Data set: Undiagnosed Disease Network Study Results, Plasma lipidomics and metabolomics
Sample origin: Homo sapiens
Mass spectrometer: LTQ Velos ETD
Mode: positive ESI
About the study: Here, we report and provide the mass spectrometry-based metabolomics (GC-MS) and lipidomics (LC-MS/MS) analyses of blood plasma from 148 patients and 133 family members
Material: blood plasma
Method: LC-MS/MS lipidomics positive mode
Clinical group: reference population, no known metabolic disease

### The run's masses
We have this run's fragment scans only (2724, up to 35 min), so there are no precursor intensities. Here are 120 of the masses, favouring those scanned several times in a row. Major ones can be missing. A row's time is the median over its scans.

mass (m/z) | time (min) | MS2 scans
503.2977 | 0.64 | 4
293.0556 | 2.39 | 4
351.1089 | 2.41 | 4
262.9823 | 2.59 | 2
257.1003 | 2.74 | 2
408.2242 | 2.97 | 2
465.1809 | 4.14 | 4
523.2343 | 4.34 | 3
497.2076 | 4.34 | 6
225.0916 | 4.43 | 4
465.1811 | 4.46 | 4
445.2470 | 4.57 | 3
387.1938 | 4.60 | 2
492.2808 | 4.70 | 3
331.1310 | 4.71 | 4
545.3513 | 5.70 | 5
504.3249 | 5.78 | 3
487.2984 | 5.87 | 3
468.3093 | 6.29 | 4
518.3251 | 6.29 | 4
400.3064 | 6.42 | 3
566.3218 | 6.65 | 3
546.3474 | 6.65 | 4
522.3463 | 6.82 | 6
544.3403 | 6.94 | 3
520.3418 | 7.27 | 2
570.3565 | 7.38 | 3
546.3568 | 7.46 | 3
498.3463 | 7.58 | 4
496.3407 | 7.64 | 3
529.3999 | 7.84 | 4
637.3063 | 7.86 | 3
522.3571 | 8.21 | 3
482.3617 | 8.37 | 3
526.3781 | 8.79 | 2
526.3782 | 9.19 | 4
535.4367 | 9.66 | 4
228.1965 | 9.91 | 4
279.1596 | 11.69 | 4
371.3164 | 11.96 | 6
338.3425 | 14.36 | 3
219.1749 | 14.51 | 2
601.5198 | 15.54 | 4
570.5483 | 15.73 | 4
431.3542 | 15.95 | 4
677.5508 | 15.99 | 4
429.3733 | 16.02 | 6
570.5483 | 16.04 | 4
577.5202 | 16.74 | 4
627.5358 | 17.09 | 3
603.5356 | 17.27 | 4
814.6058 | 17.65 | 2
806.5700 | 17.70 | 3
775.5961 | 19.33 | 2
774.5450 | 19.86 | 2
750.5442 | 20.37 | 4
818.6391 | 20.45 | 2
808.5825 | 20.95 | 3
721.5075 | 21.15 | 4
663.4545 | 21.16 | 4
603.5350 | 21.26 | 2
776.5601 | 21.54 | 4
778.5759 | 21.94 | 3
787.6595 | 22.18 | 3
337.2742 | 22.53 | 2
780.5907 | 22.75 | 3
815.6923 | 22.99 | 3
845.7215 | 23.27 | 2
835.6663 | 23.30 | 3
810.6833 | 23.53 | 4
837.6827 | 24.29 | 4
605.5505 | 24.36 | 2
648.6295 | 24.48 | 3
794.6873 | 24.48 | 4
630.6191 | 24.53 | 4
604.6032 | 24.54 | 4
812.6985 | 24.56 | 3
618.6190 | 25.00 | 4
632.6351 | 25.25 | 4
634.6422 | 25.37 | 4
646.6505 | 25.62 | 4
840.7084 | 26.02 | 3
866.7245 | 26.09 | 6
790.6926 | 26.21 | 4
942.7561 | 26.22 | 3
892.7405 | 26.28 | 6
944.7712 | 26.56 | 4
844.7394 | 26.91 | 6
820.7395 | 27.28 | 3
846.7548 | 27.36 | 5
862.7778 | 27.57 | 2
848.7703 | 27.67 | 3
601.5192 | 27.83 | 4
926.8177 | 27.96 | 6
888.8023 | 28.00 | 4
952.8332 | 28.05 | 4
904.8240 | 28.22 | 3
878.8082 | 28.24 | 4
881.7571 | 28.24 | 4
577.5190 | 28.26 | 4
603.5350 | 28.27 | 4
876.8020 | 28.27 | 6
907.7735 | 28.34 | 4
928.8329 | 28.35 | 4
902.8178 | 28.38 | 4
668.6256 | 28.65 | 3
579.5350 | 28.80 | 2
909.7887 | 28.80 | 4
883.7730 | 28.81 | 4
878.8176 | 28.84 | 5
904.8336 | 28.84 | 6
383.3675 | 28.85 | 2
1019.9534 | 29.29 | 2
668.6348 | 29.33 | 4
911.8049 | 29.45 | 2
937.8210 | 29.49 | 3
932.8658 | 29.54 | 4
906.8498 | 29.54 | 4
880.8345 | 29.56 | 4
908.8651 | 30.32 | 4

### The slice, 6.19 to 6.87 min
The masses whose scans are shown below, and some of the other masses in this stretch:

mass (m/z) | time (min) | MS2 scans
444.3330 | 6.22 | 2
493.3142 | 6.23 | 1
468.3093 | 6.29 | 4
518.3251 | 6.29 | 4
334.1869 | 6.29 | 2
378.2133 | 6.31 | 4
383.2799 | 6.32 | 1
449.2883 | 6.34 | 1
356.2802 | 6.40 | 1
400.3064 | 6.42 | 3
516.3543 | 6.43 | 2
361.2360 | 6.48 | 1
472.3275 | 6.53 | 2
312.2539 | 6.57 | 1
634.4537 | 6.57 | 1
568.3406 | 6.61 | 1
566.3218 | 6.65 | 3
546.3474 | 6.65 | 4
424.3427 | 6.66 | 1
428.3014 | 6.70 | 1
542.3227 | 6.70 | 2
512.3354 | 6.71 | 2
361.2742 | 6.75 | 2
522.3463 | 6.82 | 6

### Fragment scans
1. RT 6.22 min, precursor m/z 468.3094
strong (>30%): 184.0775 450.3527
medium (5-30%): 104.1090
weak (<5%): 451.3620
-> The ion is C22H47NO7P+. Much of the strong signal is not assigned to this ion.

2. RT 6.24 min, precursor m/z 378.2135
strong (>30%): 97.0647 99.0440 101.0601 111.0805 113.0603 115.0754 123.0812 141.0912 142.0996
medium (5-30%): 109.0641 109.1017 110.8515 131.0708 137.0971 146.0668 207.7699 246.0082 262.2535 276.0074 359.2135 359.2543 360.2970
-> Candidate ion formulas, none certain: C17H32NO8+, score 0.57. If right, neutral C17H28O8, [M+NH4]+. If C17H32NO8+: fragment formulas: 141.0912 C8H13O2+, 137.0971 C9H13O+, 131.0708 C6H11O3+, 123.0812 C8H11O+, 115.0754 C6H11O2+, 113.0603 C6H9O2+, 111.0805 C7H11O+, 109.1017 C8H13+, 109.0641 C7H9O+, 101.0601 C5H9O2+, 99.0440 C5H7O2+, 97.0647 C6H9O+.

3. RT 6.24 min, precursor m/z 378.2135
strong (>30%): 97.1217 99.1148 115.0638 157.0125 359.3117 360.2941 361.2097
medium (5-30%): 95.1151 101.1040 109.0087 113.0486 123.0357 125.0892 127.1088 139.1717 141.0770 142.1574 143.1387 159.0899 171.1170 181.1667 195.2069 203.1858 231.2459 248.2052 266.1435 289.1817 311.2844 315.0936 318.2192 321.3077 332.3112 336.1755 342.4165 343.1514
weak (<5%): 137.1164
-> Fragments with one fitting formula: 171.1170 C13H15+, 141.0770 C5H9N4O+.

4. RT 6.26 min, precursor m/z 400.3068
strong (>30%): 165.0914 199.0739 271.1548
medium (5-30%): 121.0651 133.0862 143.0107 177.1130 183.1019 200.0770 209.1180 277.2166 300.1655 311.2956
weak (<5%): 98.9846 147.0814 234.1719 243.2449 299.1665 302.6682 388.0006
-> Likely Triton X-45(n=4), CC(C)(C)CC(C)(C)c1ccc(OCCOCCOCCOCCO)cc1 (C22H38O5, [M+NH4]+).
Candidates for C22H38O5 [M+NH4]+, with the chance of each: 70% Triton X-45(n=4), CC(C)(C)CC(C)(C)c1ccc(OCCOCCOCCOCCO)cc1; 30% not listed
Fragment ions: 121.0651: C8H9O+; 147.0814: C10H11O+; 165.0914: C10H13O2+; 183.1019: C10H15O3+; 209.1180: C12H17O3+; 271.1548: C14H23O5+ (*c1ccc(OCCOCCOCCOCCO)cc1); 311.2956: C20H39O2+ loss of C2H3NO3

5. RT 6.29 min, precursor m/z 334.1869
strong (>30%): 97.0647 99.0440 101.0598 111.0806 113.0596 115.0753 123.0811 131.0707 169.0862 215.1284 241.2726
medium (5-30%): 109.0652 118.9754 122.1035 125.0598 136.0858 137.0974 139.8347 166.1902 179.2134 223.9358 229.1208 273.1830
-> Likely formula C15H24O7 ([M+NH4]+, ion C15H28NO7+). This scan alone may not settle the call.
Fragment ions: 97.0647: C6H9O+; 99.0440: C5H7O2+; 101.0598: C5H9O2+; 109.0652: C7H9O+; 111.0806: C7H11O+; 113.0596: C6H9O2+; 115.0753: C6H11O2+; 123.0811: C8H11O+; 125.0598: C7H9O2+; 131.0707: C6H11O3+; 137.0974: C9H13O+; 169.0862: C9H13O3+; 215.1284: C11H19O4+

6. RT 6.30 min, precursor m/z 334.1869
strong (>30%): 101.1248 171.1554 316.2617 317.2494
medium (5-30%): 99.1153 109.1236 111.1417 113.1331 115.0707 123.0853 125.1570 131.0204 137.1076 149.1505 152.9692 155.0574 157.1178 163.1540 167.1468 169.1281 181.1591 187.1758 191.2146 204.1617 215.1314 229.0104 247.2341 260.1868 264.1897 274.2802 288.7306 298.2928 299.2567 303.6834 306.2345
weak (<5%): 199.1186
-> The ion is C15H28NO7+. This scan alone may not settle the call. Much of the strong signal is not assigned to this ion.

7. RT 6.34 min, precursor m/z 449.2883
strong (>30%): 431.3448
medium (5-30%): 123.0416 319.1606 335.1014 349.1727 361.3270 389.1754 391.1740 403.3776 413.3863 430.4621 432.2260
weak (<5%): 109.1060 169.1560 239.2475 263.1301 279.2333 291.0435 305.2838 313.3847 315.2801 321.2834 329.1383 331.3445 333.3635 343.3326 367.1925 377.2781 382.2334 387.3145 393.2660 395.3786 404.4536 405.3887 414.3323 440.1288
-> The ion is C24H42NaO6+. This ion alone may not settle the call. Much of the strong signal is not assigned to this ion.

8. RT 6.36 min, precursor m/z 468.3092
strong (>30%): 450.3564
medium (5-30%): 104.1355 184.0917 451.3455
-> The ion is C22H47NO7P+. This scan alone may not settle the call. Much of the strong signal is not assigned to this ion.

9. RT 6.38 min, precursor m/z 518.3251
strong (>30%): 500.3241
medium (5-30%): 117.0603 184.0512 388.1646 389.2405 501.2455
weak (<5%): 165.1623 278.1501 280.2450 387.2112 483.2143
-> Best ion formula, uncertain: C26H49NO7P+. This scan alone may not settle the call. Much of the strong signal is not assigned to this ion.

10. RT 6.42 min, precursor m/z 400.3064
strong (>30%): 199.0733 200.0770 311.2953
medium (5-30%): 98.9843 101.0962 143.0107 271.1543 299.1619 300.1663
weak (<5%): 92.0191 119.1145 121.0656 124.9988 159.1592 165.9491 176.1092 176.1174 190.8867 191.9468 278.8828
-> Best ion formula, uncertain: C22H42NO5+. This scan alone may not settle the call. Much of the strong signal is not assigned to this ion.

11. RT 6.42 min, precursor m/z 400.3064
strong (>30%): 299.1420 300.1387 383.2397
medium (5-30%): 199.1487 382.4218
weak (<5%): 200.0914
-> Best ion formula, uncertain: C22H42NO5+. Much of the strong signal is not assigned to this ion.

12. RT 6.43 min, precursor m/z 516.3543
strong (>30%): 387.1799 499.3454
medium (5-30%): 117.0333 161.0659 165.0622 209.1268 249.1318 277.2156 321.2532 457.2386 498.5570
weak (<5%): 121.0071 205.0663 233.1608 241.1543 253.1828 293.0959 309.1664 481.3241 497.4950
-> The ion is C27H50NO8+. This scan alone may not settle the call.

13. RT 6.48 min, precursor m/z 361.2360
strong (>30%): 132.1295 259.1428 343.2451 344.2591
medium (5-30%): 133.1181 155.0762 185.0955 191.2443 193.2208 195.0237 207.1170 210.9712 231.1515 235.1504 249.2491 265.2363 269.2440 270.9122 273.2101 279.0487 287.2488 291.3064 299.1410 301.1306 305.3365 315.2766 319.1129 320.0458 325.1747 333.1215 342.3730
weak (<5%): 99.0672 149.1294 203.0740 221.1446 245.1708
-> Best ion formula, uncertain: C20H34NaO4+. This ion alone may not settle the call.

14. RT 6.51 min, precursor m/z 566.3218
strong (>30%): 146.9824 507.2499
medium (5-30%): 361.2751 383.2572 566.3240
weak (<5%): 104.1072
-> Probably LPC 20:4, C28H50NO7P, as [M+Na]+.
Fragment ions: 146.9824: C2H5NaO4P+; 361.2751: C23H37O3+; 507.2499: C25H41NaO7P+ loss of C3H9N; 566.3240: C28H50NNaO7P+ (precursor)

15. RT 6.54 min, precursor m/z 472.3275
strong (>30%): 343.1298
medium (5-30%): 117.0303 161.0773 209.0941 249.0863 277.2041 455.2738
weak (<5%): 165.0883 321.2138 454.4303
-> The ion is C25H46NO7+. This scan alone may not settle the call. Much of the strong signal is not assigned to this ion.

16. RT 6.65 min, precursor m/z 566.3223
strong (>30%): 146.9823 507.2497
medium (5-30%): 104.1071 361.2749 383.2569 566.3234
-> Probably LPC 20:4, C28H50NO7P, as [M+Na]+.
Fragment ions: 104.1071: C5H14NO+; 146.9823: C2H5NaO4P+; 361.2749: C23H37O3+; 507.2497: C25H41NaO7P+ loss of C3H9N; 566.3234: C28H50NNaO7P+ (precursor)

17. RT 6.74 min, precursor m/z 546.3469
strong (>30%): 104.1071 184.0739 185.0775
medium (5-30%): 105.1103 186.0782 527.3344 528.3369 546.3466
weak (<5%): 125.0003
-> Best ion formula, uncertain: C28H51NO7P+. What was isolated is the M+2 isotope of that ion.

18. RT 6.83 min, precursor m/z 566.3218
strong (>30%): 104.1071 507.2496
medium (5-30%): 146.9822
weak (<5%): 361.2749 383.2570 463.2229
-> Probably LPC 20:4, C28H50NO7P, as [M+Na]+.
Fragment ions: 104.1071: C5H14NO+; 146.9822: C2H5NaO4P+; 507.2496: C25H41NaO7P+ loss of C3H9N

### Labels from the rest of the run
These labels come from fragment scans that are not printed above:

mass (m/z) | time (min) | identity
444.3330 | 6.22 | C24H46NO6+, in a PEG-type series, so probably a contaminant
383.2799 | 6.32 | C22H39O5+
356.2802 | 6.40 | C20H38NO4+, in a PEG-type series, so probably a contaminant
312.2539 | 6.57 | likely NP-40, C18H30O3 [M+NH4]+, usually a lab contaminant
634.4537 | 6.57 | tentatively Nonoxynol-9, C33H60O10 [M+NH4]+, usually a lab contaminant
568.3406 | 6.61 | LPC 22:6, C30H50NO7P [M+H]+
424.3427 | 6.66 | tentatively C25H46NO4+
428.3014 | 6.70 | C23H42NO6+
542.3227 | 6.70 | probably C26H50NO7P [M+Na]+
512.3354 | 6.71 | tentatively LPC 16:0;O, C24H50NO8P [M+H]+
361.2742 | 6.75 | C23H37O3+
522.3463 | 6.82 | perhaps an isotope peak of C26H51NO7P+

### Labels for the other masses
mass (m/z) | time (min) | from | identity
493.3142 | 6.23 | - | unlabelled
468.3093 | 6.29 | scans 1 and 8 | probably C22H47NO7P+ (the spectrum may be mixed)
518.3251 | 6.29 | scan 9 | tentatively C26H49NO7P+ (the spectrum may be mixed)
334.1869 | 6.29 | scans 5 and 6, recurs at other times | probably C15H24O7 [M+NH4]+ (perhaps background, or a peak's tail)
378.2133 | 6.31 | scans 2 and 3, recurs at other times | unlabelled (perhaps background, or a peak's tail)
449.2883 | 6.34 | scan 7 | probably C24H42NaO6+ (the spectrum may be mixed)
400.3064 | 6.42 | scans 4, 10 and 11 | likely Triton X-45(n=4), C22H38O5 [M+NH4]+, usually a lab contaminant
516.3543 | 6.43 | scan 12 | probably C27H50NO8+
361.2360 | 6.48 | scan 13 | tentatively C20H34NaO4+
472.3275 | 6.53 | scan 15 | probably C25H46NO7+ (the spectrum may be mixed)
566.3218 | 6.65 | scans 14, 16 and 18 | likely LPC 20:4, C28H50NO7P [M+Na]+
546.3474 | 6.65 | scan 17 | perhaps an isotope peak of C28H51NO7P+